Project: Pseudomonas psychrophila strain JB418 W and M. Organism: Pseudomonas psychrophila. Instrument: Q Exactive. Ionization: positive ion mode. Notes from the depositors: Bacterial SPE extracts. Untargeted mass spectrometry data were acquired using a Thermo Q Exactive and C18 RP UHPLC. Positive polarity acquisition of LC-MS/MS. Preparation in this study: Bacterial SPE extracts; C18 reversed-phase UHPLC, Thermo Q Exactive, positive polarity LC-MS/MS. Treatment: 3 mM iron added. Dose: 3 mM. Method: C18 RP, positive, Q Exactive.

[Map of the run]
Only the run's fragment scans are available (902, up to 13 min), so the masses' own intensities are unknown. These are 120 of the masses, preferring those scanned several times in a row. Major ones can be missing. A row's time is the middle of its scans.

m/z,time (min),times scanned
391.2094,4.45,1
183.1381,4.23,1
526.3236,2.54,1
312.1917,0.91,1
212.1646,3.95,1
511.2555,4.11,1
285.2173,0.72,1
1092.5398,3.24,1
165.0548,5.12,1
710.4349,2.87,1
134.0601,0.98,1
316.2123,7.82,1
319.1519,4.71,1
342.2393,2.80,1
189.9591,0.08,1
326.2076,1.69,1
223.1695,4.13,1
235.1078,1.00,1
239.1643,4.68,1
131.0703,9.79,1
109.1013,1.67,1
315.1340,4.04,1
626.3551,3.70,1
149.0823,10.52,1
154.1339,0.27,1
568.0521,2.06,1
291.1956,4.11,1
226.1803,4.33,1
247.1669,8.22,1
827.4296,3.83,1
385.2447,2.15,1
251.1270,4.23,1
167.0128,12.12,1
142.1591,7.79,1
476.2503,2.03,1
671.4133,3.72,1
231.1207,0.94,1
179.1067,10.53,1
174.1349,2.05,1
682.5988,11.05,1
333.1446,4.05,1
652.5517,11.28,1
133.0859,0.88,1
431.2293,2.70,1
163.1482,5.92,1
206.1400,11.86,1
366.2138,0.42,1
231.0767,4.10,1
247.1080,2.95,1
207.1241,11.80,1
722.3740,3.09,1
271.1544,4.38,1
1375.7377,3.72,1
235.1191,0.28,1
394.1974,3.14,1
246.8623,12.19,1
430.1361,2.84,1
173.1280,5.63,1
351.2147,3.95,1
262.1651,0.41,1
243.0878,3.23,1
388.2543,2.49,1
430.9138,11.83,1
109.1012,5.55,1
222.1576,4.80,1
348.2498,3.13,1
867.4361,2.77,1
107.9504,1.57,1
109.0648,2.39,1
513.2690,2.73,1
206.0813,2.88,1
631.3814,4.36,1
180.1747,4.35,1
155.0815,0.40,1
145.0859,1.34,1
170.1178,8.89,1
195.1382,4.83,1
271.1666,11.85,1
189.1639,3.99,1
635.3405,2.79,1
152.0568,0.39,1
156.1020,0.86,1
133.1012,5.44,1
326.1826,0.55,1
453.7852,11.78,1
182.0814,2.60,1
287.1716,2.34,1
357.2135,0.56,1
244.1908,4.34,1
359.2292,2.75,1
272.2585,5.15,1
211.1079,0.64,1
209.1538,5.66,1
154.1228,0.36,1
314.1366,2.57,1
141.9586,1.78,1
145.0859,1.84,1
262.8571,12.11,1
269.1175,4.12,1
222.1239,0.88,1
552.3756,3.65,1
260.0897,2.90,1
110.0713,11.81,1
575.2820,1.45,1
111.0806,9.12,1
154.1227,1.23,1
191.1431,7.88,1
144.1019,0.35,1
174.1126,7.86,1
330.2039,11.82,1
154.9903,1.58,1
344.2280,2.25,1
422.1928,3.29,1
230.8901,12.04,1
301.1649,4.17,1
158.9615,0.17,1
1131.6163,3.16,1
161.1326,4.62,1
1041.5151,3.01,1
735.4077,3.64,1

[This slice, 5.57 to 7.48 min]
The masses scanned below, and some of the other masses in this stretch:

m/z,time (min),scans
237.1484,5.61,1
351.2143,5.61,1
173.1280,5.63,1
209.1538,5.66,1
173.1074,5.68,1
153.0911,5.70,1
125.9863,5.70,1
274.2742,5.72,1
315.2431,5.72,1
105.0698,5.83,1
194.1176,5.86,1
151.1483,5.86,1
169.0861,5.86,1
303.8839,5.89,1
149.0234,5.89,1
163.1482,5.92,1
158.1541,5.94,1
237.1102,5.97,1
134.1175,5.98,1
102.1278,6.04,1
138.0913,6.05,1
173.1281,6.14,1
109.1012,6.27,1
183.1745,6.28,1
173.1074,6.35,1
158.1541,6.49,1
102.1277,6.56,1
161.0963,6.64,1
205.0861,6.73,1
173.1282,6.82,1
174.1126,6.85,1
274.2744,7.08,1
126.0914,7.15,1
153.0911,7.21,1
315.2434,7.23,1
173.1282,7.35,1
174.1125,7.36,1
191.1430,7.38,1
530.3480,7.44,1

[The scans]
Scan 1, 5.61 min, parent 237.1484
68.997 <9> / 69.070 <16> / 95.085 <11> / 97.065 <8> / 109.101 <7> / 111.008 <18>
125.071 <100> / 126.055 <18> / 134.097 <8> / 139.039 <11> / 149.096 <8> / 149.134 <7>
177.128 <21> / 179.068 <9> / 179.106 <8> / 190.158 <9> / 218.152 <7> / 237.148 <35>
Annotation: Tentative composition C14H21O3+. The call may need more than this one scan.

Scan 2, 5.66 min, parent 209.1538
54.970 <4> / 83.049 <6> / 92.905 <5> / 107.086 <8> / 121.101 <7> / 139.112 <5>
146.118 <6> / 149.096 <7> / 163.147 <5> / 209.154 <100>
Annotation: Ion formula C13H21O2+; adduct and structure open.
Chance of each structure for C13H20O2 [M+H]+: 5-(cyclohexen-1-yl)-3-propyloxolan-2-one, CCCC1CC(C2=CCCCC2)OC1=O: 10% | CC=CC12CCCC1CC(C)(C)C(=O)O2: 4% | other: 86%
Peaks: 209.154 C13H21O2+ precursor | 149.096 C10H13O+ (loss of C3H8O) | 139.112 C9H15O+ (loss of C4H6O) | 121.101 C9H13+ (loss of C4H8O2) | 107.086 C8H11+ | 83.049 C5H7O+

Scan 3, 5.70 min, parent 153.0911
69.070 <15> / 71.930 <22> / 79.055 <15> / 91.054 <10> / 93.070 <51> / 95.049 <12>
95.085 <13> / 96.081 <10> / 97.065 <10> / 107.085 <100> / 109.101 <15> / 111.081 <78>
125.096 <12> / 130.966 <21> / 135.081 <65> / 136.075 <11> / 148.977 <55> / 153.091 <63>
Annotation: Ion formula C9H13O2+; adduct and structure open.
Chance of each structure for C9H12O2 [M+H]+: 2-Propenyl 2,4-hexadienoate, C=CCOC(=O)C=CC=CC: 8% | [(2Z,4Z)-hepta-2,4,6-trienyl] acetate, C=CC=CC=CCOC(C)=O: 3% | other: 89%
Peaks: 153.091 C9H13O2+ precursor | 135.081 C9H11O+ (loss of H2O) | 125.096 C8H13O+ (loss of CO) | 111.081 C7H11O+ (loss of C2H2O) | 109.101 C8H13+ (loss of CO2) | 107.085 C8H11+ (loss of CH2O2) | 97.065 C6H9O+ (loss of C3H4O) | 95.085 C7H11+ (loss of C2H2O2) | 95.049 C6H7O+ (loss of C3H6O) | 93.070 C7H9+ (loss of C2H4O2) | 91.054 C7H7+ (loss of C2H6O2) | 79.055 C6H7+ (loss of C3H6O2) | 69.070 C5H9+ (loss of C4H4O2)

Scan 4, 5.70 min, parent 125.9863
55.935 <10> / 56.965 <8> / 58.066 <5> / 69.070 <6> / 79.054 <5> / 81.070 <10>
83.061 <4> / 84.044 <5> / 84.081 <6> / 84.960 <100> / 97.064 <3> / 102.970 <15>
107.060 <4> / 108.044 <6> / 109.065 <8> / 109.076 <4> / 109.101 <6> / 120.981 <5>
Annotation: Reads as calcium adduct ion (CaC3H4NO2+).

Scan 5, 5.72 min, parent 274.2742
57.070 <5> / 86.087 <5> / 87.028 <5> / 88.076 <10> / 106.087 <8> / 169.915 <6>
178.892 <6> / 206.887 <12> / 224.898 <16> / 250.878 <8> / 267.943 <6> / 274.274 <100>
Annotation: Tentative composition C16H36NO2+.

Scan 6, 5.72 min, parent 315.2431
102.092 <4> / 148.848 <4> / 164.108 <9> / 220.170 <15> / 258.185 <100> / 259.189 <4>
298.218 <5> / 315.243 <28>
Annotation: Tentative composition C20H31N2O+.
Peaks: 315.243 C20H31N2O+ precursor | 258.185 C17H24NO+ (loss of C3H7N) | 220.170 C14H22NO+ (loss of C6H9N) | 164.108 C10H14NO+ | 102.092 C5H12NO+

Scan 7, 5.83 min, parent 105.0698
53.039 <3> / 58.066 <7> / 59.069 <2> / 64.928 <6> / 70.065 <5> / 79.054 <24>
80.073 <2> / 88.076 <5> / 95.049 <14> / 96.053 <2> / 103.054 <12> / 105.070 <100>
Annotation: By mass alone: 103.054 C8H7+, 79.054 C6H7+, 53.039 C4H5+. No formula scored well. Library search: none.

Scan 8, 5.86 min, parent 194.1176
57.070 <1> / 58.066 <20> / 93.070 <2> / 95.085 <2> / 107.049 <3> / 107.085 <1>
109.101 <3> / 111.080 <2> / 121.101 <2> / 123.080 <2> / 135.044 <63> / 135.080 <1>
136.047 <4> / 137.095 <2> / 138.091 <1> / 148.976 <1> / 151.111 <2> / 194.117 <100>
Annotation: Tentatively (4-carboxyphenyl)methyl-trimethylazanium, C[N+](C)(C)Cc1ccc(C(=O)O)cc1 (C11H16NO2, [M]+).
Chance of each structure for C11H16NO2 [M]+: (4-carboxyphenyl)methyl-trimethylazanium, C[N+](C)(C)Cc1ccc(C(=O)O)cc1: 56% | (3-carboxyphenyl)methyl-trimethylazanium, C[N+](C)(C)Cc1cccc(C(=O)O)c1: 6% | other: 38%
Peaks: 194.117 C11H16NO2+ precursor | 135.044 C8H7O2+ (loss of C3H9N) | 109.101 C8H13+ (loss of C3H3NO2) | 107.049 C7H7O+ (loss of C4H9NO) | 58.066 C3H8N+

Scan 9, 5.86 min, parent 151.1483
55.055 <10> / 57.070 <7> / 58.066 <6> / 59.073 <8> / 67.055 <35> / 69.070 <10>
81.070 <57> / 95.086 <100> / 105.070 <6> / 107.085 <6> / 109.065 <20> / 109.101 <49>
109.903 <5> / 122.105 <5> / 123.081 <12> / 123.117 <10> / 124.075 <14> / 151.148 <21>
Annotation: Ion formula C11H19+; adduct and structure open.
Peaks: 151.148 C11H19+ precursor | 123.117 C9H15+ (loss of C2H4) | 109.101 C8H13+ (loss of C3H6) | 107.085 C8H11+ (loss of C3H8) | 95.086 C7H11+ (loss of C4H8) | 81.070 C6H9+ (loss of C5H10) | 69.070 C5H9+ (loss of C6H10) | 67.055 C5H7+ (loss of C6H12) | 57.070 C4H9+ (loss of C7H10) | 55.055 C4H7+ (loss of C7H12)

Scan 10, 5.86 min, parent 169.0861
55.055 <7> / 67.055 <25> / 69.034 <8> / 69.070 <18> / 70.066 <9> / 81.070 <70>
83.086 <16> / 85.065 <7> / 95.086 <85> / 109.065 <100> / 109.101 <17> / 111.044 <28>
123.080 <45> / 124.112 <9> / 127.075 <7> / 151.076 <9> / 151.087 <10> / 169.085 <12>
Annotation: C9H13O3+; most likely C9H12O3 as [M+H]+. No structure assigned.
Chance of each structure for C9H12O3 [M+H]+: 3-methyl-2-(3-oxobutyl)-2H-furan-5-one, CC(=O)CCC1OC(=O)C=C1C: 15% | CC(=O)CCC1=C(C)COC1=O (in silico): 8% | 3,5-dimethyl-5-(2-oxopropyl)furan-2-one, CC(=O)CC1(C)C=C(C)C(=O)O1: 5% | 2-(3-oxobutyl)cyclopentane-1,3-dione, CC(=O)CCC1C(=O)CCC1=O: 3% | other: 69%
Peaks: 169.085 C9H13O3+ precursor | 151.076 C9H11O2+ (loss of H2O) | 127.075 C7H11O2+ (loss of C2H2O) | 123.080 C8H11O+ (loss of CH2O2) | 111.044 C6H7O2+ (loss of C3H6O) | 109.065 C7H9O+ (loss of C2H4O2) | 95.086 C7H11+ (loss of C2H2O3) | 85.065 C5H9O+ (loss of C4H4O2) | 83.086 C6H11+ (loss of C3H2O3) | 81.070 C6H9+ (loss of C3H4O3) | 69.070 C5H9+ | 69.034 C4H5O+ | 67.055 C5H7+ | 55.055 C4H7+

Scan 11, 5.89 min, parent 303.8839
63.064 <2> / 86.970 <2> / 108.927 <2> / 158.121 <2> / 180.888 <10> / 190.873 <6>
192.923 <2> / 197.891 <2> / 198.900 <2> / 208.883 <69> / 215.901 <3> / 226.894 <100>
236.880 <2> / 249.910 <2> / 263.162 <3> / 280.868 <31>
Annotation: Likely inorganic or metal-containing ion.

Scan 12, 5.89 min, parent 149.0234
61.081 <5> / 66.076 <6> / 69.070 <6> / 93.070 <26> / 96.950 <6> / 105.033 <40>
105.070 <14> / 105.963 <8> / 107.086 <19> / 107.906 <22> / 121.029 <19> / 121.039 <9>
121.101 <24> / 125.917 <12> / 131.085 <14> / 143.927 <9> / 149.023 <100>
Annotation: Tentative composition C8H5O3+.

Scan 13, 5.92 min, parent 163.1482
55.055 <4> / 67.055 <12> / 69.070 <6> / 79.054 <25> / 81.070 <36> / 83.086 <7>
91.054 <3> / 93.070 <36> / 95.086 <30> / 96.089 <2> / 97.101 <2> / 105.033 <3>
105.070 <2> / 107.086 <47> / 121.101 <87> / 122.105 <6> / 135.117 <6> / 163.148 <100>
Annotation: Ion formula C12H19+; adduct and structure open.
Peaks: 163.148 C12H19+ precursor | 135.117 C10H15+ (loss of C2H4) | 121.101 C9H13+ (loss of C3H6) | 107.086 C8H11+ (loss of C4H8) | 95.086 C7H11+ (loss of C5H8) | 93.070 C7H9+ (loss of C5H10) | 83.086 C6H11+ (loss of C6H8) | 81.070 C6H9+ (loss of C6H10) | 79.054 C6H7+ (loss of C6H12) | 69.070 C5H9+ (loss of C7H10) | 67.055 C5H7+ (loss of C7H12) | 55.055 C4H7+

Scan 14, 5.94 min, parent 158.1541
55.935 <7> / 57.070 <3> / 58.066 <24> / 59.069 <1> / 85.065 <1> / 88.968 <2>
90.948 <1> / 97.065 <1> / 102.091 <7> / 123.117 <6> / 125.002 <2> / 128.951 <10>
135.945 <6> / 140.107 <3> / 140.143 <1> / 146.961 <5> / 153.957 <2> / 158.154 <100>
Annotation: C9H20NO+; most likely C9H19NO as [M+H]+. No structure assigned.
Chance of each structure for C9H19NO [M+H]+: 2,2,6,6-Tetramethyl-4-piperidinol, CC1(C)CC(O)CC(C)(C)N1: 49% | 6-ethyl-2,2-dimethylpiperidin-4-ol, CCC1CC(O)CC(C)(C)N1: 7% | 2,2,4,6-tetramethylpiperidin-4-ol, CC1CC(C)(O)CC(C)(C)N1: 4% | other: 40%
Peaks: 158.154 C9H20NO+ precursor | 140.143 C9H18N+ (loss of H2O) | 123.117 C9H15+ (loss of H2O + NH3) | 102.091 C5H12NO+ (loss of C4H8) | 85.065 C5H9O+ (loss of C4H11N) | 58.066 C3H8N+ | 57.070 C4H9+

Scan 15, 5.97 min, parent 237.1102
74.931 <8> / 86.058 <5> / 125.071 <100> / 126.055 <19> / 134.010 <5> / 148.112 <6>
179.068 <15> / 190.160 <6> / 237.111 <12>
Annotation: No formula scored well. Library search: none.

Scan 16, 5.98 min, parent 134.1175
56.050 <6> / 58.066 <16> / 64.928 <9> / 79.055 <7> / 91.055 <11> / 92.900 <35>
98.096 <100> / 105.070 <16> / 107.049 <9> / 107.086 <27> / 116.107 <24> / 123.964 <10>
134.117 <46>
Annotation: Likely Diisopropanolamine, CC(O)CNCC(C)O (C6H15NO2, [M+H]+). Class: Organooxygen compounds.
Chance of each structure for C6H15NO2 [M+H]+: Diisopropanolamine, CC(O)CNCC(C)O: 79% | 2-(propylamino)propane-1,1-diol, CCCNC(C)C(O)O: 4% | other: 17%
Peaks: 134.117 C6H16NO2+ precursor | 116.107 C6H14NO+ (loss of H2O) | 98.096 C6H12N+ (loss of 2 H2O) | 58.066 C3H8N+ (loss of C3H8O2) | 56.050 C3H6N+

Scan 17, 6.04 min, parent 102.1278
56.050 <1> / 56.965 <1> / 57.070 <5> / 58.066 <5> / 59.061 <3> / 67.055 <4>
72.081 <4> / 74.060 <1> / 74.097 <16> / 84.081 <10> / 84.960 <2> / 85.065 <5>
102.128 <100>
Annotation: C6H16N+; most likely C6H15N as [M+H]+. No structure assigned. Class: Organonitrogen compounds.
Chance of each structure for C6H15N [M+H]+: Triethylamine, CCN(CC)CC: 39% | N,N-dimethylbutylamine, CCCCN(C)C: 3% | other: 58%
Peaks: 102.128 C6H16N+ precursor | 74.097 C4H12N+ (loss of C2H4) | 72.081 C4H10N+ (loss of C2H6) | 58.066 C3H8N+ (loss of C3H8) | 57.070 C4H9+ (loss of C2H7N)

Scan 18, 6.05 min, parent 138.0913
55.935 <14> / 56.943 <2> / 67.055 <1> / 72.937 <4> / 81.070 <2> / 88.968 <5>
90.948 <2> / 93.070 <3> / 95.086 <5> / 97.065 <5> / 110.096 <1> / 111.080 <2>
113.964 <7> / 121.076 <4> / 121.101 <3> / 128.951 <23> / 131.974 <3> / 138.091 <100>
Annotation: Tentative composition C8H12NO+. The call may need more than this one scan.

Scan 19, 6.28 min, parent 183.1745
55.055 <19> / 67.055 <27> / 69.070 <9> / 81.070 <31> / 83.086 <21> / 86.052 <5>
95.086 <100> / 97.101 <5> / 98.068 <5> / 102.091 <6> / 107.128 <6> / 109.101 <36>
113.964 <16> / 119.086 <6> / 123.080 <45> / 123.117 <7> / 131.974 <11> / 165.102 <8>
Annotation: C12H23O+; most likely C12H22O as [M+H]+. No structure assigned.
Peaks: 123.117 C9H15+ (loss of C3H8O) | 109.101 C8H13+ (loss of C4H10O) | 97.101 C7H13+ (loss of C5H10O) | 95.086 C7H11+ (loss of C5H12O) | 83.086 C6H11+ | 81.070 C6H9+ | 69.070 C5H9+ | 67.055 C5H7+ | 55.055 C4H7+

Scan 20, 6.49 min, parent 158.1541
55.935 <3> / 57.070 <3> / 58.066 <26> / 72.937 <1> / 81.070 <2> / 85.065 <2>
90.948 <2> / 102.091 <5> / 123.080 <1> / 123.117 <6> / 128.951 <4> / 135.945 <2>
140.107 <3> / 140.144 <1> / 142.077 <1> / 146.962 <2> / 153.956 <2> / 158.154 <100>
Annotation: C9H20NO+; most likely C9H19NO as [M+H]+. No structure assigned.
Chance of each structure for C9H19NO [M+H]+: 2,2,6,6-Tetramethyl-4-piperidinol, CC1(C)CC(O)CC(C)(C)N1: 49% | 6-ethyl-2,2-dimethylpiperidin-4-ol, CCC1CC(O)CC(C)(C)N1: 7% | 2,2,4,6-tetramethylpiperidin-4-ol, CC1CC(C)(O)CC(C)(C)N1: 4% | other: 40%
Peaks: 158.154 C9H20NO+ precursor | 140.144 C9H18N+ (loss of H2O) | 123.117 C9H15+ (loss of H2O + NH3) | 102.091 C5H12NO+ (loss of C4H8) | 85.065 C5H9O+ (loss of C4H11N) | 81.070 C6H9+ | 58.066 C3H8N+ | 57.070 C4H9+

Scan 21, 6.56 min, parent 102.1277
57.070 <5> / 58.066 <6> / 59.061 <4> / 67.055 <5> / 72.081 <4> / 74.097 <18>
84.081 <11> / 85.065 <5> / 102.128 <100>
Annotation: Tentatively Triethylamine, CCN(CC)CC (C6H15N, [M+H]+). Class: Organonitrogen compounds. A better scan would help confirm this.
Chance of each structure for C6H15N [M+H]+: Triethylamine, CCN(CC)CC: 55% | N,N-dimethylbutylamine, CCCCN(C)C: 3% | hexylamine, CCCCCCN: 3% | other: 39%
Peaks: 102.128 C6H16N+ precursor | 74.097 C4H12N+ (loss of C2H4) | 72.081 C4H10N+ (loss of C2H6) | 58.066 C3H8N+ (loss of C3H8) | 57.070 C4H9+ (loss of C2H7N)

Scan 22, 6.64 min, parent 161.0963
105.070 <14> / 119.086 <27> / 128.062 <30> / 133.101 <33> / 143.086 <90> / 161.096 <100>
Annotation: C11H13O+; most likely C11H12O as [M+H]+. No structure assigned.
Peaks: 161.096 C11H13O+ precursor | 143.086 C11H11+ (loss of H2O) | 133.101 C10H13+ (loss of CO) | 128.062 C10H8+• | 119.086 C9H11+ (loss of C2H2O) | 105.070 C8H9+ (loss of C3H4O)

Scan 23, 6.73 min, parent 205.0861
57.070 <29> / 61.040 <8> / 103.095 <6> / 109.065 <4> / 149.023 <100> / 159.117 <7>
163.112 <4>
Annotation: Ion formula C12H13O3+; adduct and structure open.
Peaks: 149.023 C8H5O3+ (loss of C4H8) | 109.065 C7H9O+ (loss of C5H4O2) | 57.070 C4H9+

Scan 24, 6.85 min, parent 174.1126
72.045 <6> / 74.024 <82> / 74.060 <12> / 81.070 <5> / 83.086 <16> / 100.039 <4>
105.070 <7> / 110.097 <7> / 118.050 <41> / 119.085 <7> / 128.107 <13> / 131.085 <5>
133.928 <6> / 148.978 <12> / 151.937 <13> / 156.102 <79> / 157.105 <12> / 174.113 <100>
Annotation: C8H16NO3+; most likely C8H15NO3 as [M+H]+. No structure assigned.
Peaks: 174.113 C8H16NO3+ precursor | 156.102 C8H14NO2+ (loss of H2O) | 128.107 C7H14NO+ (loss of CH2O2) | 118.050 C4H8NO3+ (loss of C4H8) | 110.097 C7H12N+ (loss of CH2O2 + H2O) | 100.039 C4H6NO2+ (loss of C4H10O) | 83.086 C6H11+ (loss of C2H5NO3) | 81.070 C6H9+ (loss of C2H7NO3) | 74.060 C3H8NO+ | 74.024 C2H4NO2+ | 72.045 C3H6NO+

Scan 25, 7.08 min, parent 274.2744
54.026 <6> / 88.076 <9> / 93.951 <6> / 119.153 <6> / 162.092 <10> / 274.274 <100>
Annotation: Tentative composition C16H36NO2+.

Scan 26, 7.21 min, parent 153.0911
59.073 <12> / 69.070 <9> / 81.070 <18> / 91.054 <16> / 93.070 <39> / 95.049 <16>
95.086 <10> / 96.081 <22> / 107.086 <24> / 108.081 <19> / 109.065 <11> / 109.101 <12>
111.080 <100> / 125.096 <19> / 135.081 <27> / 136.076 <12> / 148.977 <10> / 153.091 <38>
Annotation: Ion formula C9H13O2+; adduct and structure open.
Peaks: 153.091 C9H13O2+ precursor | 135.081 C9H11O+ (loss of H2O) | 125.096 C8H13O+ (loss of CO) | 111.080 C7H11O+ (loss of C2H2O) | 109.101 C8H13+ (loss of CO2) | 109.065 C7H9O+ (loss of C2H4O) | 107.086 C8H11+ (loss of CH2O2) | 95.086 C7H11+ (loss of C2H2O2) | 95.049 C6H7O+ (loss of C3H6O) | 93.070 C7H9+ (loss of C2H4O2) | 91.054 C7H7+ (loss of C2H6O2) | 81.070 C6H9+ (loss of C3H4O2) | 69.070 C5H9+ (loss of C4H4O2)

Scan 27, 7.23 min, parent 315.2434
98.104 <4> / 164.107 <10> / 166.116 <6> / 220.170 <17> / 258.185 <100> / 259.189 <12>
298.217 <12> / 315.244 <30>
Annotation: Tentative composition C20H31N2O+.
Peaks: 315.244 C20H31N2O+ precursor | 298.217 C20H28NO+ (loss of NH3) | 258.185 C17H24NO+ (loss of C3H7N) | 220.170 C14H22NO+ (loss of C6H9N) | 164.107 C10H14NO+

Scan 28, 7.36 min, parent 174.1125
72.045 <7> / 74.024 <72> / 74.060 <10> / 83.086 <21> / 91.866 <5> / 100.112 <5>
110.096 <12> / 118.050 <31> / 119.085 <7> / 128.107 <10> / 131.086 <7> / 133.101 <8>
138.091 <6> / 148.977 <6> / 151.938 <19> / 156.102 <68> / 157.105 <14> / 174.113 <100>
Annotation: C8H16NO3+; most likely C8H15NO3 as [M+H]+. No structure assigned.
Peaks: 174.113 C8H16NO3+ precursor | 156.102 C8H14NO2+ (loss of H2O) | 138.091 C8H12NO+ (loss of 2 H2O) | 128.107 C7H14NO+ (loss of CH2O2) | 118.050 C4H8NO3+ (loss of C4H8) | 110.096 C7H12N+ (loss of CH2O2 + H2O) | 100.112 C6H14N+ (loss of C2H2O3) | 83.086 C6H11+ (loss of C2H5NO3) | 74.060 C3H8NO+ | 74.024 C2H4NO2+ | 72.045 C3H6NO+

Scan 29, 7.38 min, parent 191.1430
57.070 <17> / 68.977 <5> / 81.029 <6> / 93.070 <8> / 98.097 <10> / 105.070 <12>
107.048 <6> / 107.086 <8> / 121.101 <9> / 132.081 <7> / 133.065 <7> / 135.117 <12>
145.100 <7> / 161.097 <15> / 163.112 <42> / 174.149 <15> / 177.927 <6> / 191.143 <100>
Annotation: Ion formula C13H19O+; adduct and structure open.
Peaks: 191.143 C13H19O+ precursor | 163.112 C11H15O+ (loss of C2H4) | 161.097 C11H13O+ (loss of C2H6) | 135.117 C10H15+ (loss of C3H4O) | 133.065 C9H9O+ (loss of C4H10) | 121.101 C9H13+ (loss of C4H6O) | 107.086 C8H11+ (loss of C5H8O) | 107.048 C7H7O+ (loss of C6H12) | 105.070 C8H9+ (loss of C5H10O) | 93.070 C7H9+ (loss of C6H10O) | 57.070 C4H9+

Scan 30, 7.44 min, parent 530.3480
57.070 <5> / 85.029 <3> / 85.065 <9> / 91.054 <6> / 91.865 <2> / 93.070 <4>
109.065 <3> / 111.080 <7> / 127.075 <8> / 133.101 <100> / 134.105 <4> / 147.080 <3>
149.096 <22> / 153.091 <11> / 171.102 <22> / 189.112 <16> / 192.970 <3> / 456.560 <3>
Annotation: Ion formula C31H48NO6+; adduct and structure open. Class: Benzene and substituted derivatives.
Peaks: 189.112 C9H17O4+ | 171.102 C9H15O3+ | 153.091 C9H13O2+ | 149.096 C10H13O+ | 133.101 C10H13+ | 127.075 C7H11O2+ | 111.080 C7H11O+ | 91.054 C7H7+ | 85.065 C5H9O+ | 57.070 C4H9+

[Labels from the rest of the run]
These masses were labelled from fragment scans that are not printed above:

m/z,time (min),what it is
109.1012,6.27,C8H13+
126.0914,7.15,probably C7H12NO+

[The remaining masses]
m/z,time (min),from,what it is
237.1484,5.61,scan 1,tentatively C14H21O3+
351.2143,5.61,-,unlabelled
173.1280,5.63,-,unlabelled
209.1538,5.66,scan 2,C13H21O2+
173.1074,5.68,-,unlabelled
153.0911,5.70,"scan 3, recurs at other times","C9H13O2+ (perhaps background, or a peak's tail)"
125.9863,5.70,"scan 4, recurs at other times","probably a calcium adduct ion (perhaps background, or a peak's tail)"
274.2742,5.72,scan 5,tentatively C16H36NO2+
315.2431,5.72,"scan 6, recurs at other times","tentatively C20H31N2O+ (perhaps background, or a peak's tail)"
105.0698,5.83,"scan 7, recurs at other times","unlabelled (perhaps background, or a peak's tail)"
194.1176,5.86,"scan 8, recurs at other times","tentatively (4-carboxyphenyl)methyl-trimethylazanium, C11H16NO2 [M]+, usually a lab contaminant (perhaps background, or a peak's tail)"
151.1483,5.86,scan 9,C11H19+
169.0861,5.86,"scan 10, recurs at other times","probably C9H12O3 [M+H]+ (perhaps background, or a peak's tail)"
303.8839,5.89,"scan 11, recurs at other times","probably an inorganic or metal-containing ion (perhaps background, or a peak's tail)"
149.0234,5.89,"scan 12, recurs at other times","tentatively C8H5O3+ (perhaps background, or a peak's tail)"
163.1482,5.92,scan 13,C12H19+
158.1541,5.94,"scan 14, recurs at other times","probably C9H19NO [M+H]+ (perhaps background, or a peak's tail)"
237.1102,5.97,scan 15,unlabelled
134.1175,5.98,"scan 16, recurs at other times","likely Diisopropanolamine, C6H15NO2 [M+H]+, usually a lab contaminant (perhaps background, or a peak's tail)"
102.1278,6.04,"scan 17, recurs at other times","probably C6H15N [M+H]+ (perhaps background, or a peak's tail)"
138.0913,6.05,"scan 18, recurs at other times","tentatively C8H12NO+ (perhaps background, or a peak's tail)"
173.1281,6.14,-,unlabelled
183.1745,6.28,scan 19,probably C12H22O [M+H]+
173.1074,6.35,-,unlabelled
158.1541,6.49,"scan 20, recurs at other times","probably C9H19NO [M+H]+ (perhaps background, or a peak's tail)"
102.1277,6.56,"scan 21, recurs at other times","tentatively Triethylamine, C6H15N [M+H]+, usually a lab contaminant (perhaps background, or a peak's tail)"
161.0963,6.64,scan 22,probably C11H12O [M+H]+
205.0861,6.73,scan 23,C12H13O3+
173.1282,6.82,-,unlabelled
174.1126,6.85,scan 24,probably C8H15NO3 [M+H]+
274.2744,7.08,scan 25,tentatively C16H36NO2+
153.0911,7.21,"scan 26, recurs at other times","C9H13O2+ (perhaps background, or a peak's tail)"
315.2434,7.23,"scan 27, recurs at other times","tentatively C20H31N2O+ (perhaps background, or a peak's tail)"
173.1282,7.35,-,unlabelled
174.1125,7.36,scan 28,probably C8H15NO3 [M+H]+
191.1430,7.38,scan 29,C13H19O+
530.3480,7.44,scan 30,C31H48NO6+